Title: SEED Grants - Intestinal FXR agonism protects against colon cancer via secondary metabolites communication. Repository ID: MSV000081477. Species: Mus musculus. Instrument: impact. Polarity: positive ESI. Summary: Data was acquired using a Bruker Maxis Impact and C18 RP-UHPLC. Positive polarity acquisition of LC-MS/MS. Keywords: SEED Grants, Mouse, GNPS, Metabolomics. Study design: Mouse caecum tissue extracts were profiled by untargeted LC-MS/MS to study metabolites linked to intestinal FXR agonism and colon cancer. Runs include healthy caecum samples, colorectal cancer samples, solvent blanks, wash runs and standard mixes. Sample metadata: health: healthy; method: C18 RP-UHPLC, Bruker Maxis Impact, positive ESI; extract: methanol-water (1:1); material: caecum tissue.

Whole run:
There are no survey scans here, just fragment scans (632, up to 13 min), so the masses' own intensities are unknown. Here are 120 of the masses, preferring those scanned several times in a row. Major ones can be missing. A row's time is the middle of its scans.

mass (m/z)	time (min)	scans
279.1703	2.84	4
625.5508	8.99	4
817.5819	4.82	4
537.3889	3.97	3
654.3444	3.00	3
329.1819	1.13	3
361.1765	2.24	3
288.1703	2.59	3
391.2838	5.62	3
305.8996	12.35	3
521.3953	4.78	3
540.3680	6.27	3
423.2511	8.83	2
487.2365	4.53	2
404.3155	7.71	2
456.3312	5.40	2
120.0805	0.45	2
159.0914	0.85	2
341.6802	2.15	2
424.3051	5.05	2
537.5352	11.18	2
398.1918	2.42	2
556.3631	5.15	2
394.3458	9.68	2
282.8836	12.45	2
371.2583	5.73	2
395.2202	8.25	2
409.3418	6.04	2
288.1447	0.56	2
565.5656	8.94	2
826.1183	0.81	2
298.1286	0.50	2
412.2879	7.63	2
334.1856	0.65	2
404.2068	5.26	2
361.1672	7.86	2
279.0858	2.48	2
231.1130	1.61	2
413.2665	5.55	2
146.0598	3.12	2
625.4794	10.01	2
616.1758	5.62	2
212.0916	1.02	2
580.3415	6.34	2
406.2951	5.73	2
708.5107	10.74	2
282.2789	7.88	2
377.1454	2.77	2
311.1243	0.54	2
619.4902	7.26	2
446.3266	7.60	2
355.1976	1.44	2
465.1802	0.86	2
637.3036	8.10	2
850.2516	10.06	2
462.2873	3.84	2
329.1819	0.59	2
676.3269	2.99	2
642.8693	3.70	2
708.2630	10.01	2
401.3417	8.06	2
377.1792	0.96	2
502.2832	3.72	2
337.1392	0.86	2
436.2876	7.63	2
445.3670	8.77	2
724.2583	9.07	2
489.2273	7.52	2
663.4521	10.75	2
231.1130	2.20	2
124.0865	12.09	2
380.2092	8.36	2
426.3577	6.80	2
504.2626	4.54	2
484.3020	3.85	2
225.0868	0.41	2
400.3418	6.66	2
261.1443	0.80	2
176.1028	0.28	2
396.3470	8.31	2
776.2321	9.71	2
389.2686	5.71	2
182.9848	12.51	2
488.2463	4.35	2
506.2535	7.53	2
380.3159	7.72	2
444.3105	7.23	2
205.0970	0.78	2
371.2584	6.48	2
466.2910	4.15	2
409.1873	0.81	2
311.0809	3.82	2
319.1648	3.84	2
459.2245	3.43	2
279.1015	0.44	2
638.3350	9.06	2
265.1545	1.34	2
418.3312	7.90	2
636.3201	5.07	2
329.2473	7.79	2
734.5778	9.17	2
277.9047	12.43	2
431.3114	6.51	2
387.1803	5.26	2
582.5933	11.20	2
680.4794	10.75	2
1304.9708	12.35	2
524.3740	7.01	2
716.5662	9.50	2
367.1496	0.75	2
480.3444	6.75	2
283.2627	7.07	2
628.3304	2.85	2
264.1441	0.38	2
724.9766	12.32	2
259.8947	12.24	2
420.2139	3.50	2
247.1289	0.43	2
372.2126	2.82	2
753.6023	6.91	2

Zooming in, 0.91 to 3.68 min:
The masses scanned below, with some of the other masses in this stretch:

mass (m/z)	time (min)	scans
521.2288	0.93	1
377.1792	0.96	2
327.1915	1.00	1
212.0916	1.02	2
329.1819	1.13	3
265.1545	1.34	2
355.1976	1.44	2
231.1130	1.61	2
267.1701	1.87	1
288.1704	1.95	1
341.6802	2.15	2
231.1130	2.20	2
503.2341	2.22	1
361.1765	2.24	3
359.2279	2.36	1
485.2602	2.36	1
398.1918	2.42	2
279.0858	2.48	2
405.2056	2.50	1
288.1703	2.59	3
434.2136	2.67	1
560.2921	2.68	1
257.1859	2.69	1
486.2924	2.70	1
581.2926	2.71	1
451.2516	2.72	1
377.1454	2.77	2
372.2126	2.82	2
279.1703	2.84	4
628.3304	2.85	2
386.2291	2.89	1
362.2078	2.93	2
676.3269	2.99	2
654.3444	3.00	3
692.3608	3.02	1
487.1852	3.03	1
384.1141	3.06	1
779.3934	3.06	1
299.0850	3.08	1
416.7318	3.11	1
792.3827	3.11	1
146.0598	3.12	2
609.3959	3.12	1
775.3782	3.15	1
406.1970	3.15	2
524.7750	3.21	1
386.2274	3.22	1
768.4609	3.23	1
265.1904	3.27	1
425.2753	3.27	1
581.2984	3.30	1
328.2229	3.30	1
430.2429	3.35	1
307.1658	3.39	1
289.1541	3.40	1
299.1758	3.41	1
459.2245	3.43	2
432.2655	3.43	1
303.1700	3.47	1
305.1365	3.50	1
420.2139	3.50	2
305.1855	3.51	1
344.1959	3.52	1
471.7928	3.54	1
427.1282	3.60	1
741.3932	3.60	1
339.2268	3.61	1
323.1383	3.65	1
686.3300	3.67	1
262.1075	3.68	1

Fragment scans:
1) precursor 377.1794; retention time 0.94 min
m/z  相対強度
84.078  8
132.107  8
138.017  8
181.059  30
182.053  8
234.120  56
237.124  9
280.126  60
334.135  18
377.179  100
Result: No confident match or formula.

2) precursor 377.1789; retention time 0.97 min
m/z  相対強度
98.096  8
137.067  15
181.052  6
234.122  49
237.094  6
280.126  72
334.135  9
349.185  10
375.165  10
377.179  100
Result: Fragments with one fitting formula: 98.096 C6H12N+.

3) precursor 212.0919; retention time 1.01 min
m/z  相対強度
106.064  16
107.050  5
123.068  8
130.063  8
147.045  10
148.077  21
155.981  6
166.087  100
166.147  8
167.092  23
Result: C10H14NO4+; most likely C10H13NO4 as [M+H]+. No structure assigned. This scan alone may not settle the call. Confidence 0.72.
Ranked candidates for C10H13NO4 [M+H]+: methyldopa, CC(N)(Cc1ccc(O)c(O)c1)C(=O)O: 0.07; N-methyldopa, CNC(Cc1ccc(O)c(O)c1)C(=O)O: 0.04; not listed: 0.89
Peak assignments: 166.087: C9H12NO2+; 147.045: C9H7O2+; 106.064: C7H8N+

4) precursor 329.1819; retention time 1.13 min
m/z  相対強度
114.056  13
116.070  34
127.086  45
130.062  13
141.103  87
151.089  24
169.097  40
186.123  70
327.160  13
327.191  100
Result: Fragments with one fitting formula: 141.103 C7H13N2O+, 116.070 C5H10NO2+.

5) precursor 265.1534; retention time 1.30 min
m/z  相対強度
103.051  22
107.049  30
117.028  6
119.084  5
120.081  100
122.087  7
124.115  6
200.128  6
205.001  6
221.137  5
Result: Best ion formula, uncertain: C14H21N2O3+. Confidence 0.54. Likely class: Carboxylic acids and derivatives.
Peak assignments: 200.128: C10H18NO3+; 120.081: C8H10N+; 117.028: C3H5N2O3+; 107.049: C7H7O+

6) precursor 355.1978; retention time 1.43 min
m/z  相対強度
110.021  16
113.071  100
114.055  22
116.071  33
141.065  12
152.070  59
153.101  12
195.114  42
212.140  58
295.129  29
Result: Best ion formula, uncertain: C16H27N4O5+. Confidence 0.63.
Peak assignments: 295.129: C14H19N2O5+; 153.101: C8H13N2O+; 152.070: C8H10NO2+; 141.065: C6H9N2O2+; 116.071: C5H10NO2+; 114.055: C5H8NO2+; 113.071: C5H9N2O+

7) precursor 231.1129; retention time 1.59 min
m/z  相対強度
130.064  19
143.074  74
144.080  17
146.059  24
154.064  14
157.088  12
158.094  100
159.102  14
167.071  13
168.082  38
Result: Composition C13H15N2O2+; not identified further. This scan alone may not settle the call.

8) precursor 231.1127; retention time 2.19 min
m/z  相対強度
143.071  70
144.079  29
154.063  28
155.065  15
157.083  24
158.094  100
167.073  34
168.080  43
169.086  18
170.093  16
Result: Composition C13H15N2O2+; not identified further. This scan alone may not settle the call. Much of the strong signal is not assigned to this ion.

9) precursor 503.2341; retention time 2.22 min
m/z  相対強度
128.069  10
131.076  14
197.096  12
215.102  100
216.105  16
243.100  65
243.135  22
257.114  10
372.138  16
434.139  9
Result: C21H35N4O10+; most likely C21H34N4O10 as [M+H]+. No structure assigned. This scan alone may not settle the call. Confidence 0.86.
Peak assignments: 372.138: C15H22N3O8+; 257.114: C11H17N2O5+; 243.100: C13H13N3O2+•; 215.102: C9H15N2O4+; 197.096: C14H13O+

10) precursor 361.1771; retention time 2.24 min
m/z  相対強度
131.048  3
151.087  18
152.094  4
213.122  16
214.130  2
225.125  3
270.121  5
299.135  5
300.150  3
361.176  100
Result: Unknown.

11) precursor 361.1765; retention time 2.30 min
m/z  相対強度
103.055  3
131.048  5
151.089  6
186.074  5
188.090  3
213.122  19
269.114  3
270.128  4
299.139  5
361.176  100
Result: No confident match or formula.

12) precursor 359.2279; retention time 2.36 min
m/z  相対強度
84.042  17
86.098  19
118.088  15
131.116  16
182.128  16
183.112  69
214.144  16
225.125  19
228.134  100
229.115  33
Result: C16H31N4O5+; most likely C16H30N4O5 as [M+H]+. No structure assigned. This scan alone may not settle the call. Confidence 0.89.
Ranked candidates for C16H30N4O5 [M+H]+: Ile-Gln-Val, CCC(C)C(N)C(=O)NC(CCC(N)=O)C(=O)NC(C(=O)O)C(C)C: 0.15; Leu-Gln-Val, CC(C)CC(N)C(=O)NC(CCC(N)=O)C(=O)NC(C(=O)O)C(C)C: 0.07; not listed: 0.78
Peak assignments: 228.134: C10H18N3O3+; 225.125: C14H15N3+•; 214.144: C11H20NO3+; 183.112: C9H15N2O2+; 182.128: C9H16N3O+

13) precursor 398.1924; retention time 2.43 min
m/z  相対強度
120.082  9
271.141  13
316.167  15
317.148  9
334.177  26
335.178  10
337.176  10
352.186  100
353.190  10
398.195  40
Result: Mass differences fit CH2O2 to 352.186, CH2O2 + H2O to 334.177.

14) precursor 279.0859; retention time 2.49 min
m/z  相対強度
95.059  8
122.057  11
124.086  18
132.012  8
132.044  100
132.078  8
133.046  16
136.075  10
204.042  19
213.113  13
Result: Fragments with one fitting formula: 124.086 C6H10N3+.

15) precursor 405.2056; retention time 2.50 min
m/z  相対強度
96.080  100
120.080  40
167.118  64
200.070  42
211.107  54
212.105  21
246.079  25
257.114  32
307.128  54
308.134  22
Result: Fragments with one fitting formula: 167.118 C9H15N2O+, 120.080 C8H10N+, 96.080 C6H10N+. Often a marker: 120.080 (phenylalanine immonium); isomers are possible.

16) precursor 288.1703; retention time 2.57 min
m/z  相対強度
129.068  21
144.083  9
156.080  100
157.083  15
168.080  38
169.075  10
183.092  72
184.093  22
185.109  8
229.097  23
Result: C16H22N3O2+; most likely C16H21N3O2 as [M+H]+. No structure assigned. This scan alone may not settle the call. Confidence 0.73.
Peak assignments: 229.097: C13H13N2O2+; 183.092: C12H11N2+; 168.080: C12H10N+; 156.080: C11H10N+

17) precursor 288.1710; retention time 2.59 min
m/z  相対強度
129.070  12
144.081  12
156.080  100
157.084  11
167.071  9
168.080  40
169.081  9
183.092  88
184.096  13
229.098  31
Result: Best ion formula, uncertain: C16H22N3O2+. Confidence 0.62.
Peak assignments: 183.092: C12H11N2+; 168.080: C12H10N+; 156.080: C11H10N+; 144.081: C10H10N+; 129.070: C10H9+

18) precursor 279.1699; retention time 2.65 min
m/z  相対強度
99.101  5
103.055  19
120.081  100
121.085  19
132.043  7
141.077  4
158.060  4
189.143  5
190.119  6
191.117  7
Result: C15H23N2O3+; most likely C15H22N2O3 as [M+H]+. No structure assigned. Confidence 0.86. Likely class: Carboxylic acids and derivatives.
Ranked candidates for C15H22N2O3 [M+H]+: H-Phe-Leu-OH, CC(C)CC(NC(=O)C(N)Cc1ccccc1)C(=O)O: 0.15; not listed: 0.85
Peak assignments: 191.117: C11H15N2O+; 120.081: C8H10N+; 103.055: C8H7+

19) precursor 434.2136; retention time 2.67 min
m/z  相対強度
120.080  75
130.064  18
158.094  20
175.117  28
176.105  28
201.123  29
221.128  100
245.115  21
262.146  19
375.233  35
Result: Fragments with one fitting formula: 120.080 C8H10N+. Often a marker: 120.080 (phenylalanine immonium); isomers are possible.

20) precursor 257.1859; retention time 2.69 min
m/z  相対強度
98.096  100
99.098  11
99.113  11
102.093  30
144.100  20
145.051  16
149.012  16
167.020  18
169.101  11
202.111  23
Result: Best ion formula, uncertain: C13H25N2O3+. Much of the strong signal is not assigned to this ion.

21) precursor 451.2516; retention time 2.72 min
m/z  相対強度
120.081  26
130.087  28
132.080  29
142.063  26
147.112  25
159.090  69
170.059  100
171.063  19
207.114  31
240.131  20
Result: Fragments with one fitting formula: 147.112 C6H15N2O2+, 132.080 C9H10N+, 120.081 C8H10N+. Often a marker: 120.081 (phenylalanine immonium); isomers are possible.

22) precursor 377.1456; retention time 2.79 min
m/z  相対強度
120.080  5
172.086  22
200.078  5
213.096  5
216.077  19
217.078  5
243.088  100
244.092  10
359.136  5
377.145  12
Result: [M+H]+ of C17H20N4O6. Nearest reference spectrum Riboflavin, Cc1cc2nc3c(=O)[nH]c(=O)nc-3n(CC(O)C(O)C(O)CO)c2cc1C; the fit is partial, so an isomer is as likely. (Organoheterocyclic compounds / Pteridines and derivatives).
Peak assignments: 377.145: C17H21N4O6+ (precursor); 243.088: C12H11N4O2+; 216.077: C11H10N3O2+; 172.086: C10H10N3+

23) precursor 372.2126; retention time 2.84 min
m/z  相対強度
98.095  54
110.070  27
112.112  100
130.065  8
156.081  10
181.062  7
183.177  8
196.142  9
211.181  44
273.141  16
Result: Fragments with one fitting formula: 156.081 C11H10N+, 130.065 C9H8N+, 112.112 C7H14N+.

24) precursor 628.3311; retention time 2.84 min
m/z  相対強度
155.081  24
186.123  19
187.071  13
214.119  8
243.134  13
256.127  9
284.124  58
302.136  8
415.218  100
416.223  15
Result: C27H46N7O10+; most likely C27H45N7O10 as [M+H]+. No structure assigned. Confidence 0.97.
Ranked candidates for C27H45N7O10 [M+H]+: CCC(C)C(NC(=O)C(CCC(=O)O)NC(=O)CNC(=O)C1CCCN1C(=O)C(NC(=O)C(N)CC(N)=O)C(C)C)C(=O)O (in silico): 0.08; CC(C)CC(NC(=O)C(CCC(=O)O)NC(=O)CNC(=O)C1CCCN1C(=O)C(NC(=O)C(N)CC(N)=O)C(C)C)C(=O)O (in silico): 0.03; not listed: 0.89
Peak assignments: 415.218: C18H31N4O7+; 302.136: C13H16N7O2+; 284.124: C12H18N3O5+; 243.134: C11H19N2O4+; 187.071: C7H11N2O4+; 186.123: C8H16N3O2+; 155.081: C7H11N2O2+

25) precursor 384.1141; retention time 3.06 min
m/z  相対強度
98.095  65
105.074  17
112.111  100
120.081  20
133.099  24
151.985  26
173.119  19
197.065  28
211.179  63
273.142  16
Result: Fragments with one fitting formula: 120.081 C8H10N+, 112.111 C7H14N+. Often a marker: 120.081 (phenylalanine immonium); isomers are possible.

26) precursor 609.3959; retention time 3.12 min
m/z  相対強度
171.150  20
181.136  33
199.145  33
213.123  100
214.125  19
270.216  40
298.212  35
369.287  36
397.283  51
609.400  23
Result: Not annotated.

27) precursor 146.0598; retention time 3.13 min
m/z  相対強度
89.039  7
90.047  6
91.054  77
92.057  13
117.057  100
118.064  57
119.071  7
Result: Composition C9H8NO+; not identified further. Confidence 1.00.
Peak assignments: 118.064: C8H8N+; 117.057: C8H7N+•; 91.054: C7H7+; 89.039: C7H5+

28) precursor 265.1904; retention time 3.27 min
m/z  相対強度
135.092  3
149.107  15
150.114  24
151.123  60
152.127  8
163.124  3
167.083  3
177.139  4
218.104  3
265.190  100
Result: Best ion formula, uncertain: C15H25N2O2+. This scan alone may not settle the call. Confidence 0.84.
Peak assignments: 265.190: C15H25N2O2+ (precursor); 177.139: C11H17N2+; 151.123: C9H15N2+; 149.107: C9H13N2+; 135.092: C8H11N2+

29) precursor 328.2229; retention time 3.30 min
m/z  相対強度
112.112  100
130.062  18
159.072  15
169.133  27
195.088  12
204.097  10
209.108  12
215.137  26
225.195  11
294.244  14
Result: Fragments with one fitting formula: 169.133 C9H17N2O+, 112.112 C7H14N+. Ranked ion formulas (unconfirmed): C16H30N3O4+, score 0.12.

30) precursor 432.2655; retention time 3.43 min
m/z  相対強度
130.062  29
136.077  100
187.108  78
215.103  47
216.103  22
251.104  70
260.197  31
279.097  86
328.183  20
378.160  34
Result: Unassigned.

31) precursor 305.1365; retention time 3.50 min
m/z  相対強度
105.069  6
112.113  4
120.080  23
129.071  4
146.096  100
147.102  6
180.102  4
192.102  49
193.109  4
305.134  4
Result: Fragments with one fitting formula: 146.096 C10H12N+, 120.080 C8H10N+. Often a marker: 120.080 (phenylalanine immonium); isomers are possible.

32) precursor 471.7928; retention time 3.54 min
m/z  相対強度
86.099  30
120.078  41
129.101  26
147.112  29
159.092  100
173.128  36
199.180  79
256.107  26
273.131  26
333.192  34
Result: Fragments with one fitting formula: 159.092 C10H11N2+, 147.112 C6H15N2O2+. Often a marker: 159.092 (tryptophan immonium); isomers are possible.

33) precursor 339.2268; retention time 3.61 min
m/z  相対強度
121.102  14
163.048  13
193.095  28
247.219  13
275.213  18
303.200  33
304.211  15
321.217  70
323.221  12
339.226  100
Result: Best ion formula, uncertain: C18H31N2O4+.

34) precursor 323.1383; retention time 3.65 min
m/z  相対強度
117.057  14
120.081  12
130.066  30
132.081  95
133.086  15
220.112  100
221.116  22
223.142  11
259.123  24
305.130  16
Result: C19H19N2O3+; most likely C19H18N2O3 as [M+H]+. No structure assigned. Confidence 0.91.
Ranked candidates for C19H18N2O3 [M+H]+: O=C(CNC(Cc1ccccc1)C(=O)O)c1c[nH]c2ccccc12 (in silico): 0.16; not listed: 0.84
Peak assignments: 259.123: C18H15N2+; 220.112: C16H14N+; 132.081: C9H10N+; 130.066: C9H8N+; 120.081: C8H10N+; 117.057: C8H7N+•

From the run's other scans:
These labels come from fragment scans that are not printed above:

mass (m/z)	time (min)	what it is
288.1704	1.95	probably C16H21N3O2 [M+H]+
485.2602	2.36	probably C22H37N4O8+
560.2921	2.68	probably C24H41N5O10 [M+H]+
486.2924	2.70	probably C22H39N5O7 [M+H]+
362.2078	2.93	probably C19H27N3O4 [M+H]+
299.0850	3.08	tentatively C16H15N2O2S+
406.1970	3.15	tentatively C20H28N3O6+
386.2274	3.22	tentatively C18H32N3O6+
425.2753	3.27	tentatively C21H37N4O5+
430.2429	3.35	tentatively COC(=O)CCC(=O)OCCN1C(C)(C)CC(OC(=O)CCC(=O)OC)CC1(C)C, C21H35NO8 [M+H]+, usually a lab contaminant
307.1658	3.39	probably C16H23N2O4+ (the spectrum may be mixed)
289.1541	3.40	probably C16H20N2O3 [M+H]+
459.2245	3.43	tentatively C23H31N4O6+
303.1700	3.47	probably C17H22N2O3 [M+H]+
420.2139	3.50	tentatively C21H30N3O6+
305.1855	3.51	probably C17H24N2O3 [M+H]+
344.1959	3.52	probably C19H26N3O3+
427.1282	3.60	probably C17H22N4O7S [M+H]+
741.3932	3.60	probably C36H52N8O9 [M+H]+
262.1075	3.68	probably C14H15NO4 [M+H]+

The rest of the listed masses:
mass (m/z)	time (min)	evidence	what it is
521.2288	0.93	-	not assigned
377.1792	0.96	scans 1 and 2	not assigned
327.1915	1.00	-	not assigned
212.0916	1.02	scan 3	probably C10H13NO4 [M+H]+
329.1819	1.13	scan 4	not assigned
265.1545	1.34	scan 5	tentatively C14H21N2O3+
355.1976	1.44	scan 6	tentatively C16H27N4O5+
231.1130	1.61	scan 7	probably C13H15N2O2+
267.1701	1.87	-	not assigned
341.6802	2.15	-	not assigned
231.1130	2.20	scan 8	probably C13H15N2O2+ (the spectrum may be mixed)
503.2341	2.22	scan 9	probably C21H34N4O10 [M+H]+
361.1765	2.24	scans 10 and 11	not assigned
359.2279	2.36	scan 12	probably C16H30N4O5 [M+H]+
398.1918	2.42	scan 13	not assigned
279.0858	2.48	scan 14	not assigned
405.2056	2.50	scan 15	not assigned
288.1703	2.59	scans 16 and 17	probably C16H21N3O2 [M+H]+
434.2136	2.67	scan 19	not assigned
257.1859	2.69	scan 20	tentatively C13H25N2O3+ (the spectrum may be mixed)
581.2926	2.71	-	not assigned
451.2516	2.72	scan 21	not assigned
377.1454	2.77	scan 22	tentatively Riboflavin or an isomer, C17H20N4O6 [M+H]+
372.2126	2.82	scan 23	not assigned
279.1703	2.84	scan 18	probably C15H22N2O3 [M+H]+
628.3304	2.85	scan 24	probably C27H45N7O10 [M+H]+
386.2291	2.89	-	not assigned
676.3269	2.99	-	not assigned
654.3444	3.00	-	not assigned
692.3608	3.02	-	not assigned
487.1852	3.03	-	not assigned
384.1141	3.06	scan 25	not assigned
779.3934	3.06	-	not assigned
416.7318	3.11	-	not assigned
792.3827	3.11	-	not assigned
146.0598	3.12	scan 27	C9H8NO+
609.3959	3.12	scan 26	not assigned
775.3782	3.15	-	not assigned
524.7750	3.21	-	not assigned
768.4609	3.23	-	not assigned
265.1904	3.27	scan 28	tentatively C15H25N2O2+
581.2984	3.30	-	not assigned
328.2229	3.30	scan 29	not assigned
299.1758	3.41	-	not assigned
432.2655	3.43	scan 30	not assigned
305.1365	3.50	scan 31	not assigned
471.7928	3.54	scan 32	not assigned
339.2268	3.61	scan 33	tentatively C18H31N2O4+
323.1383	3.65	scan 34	probably C19H18N2O3 [M+H]+
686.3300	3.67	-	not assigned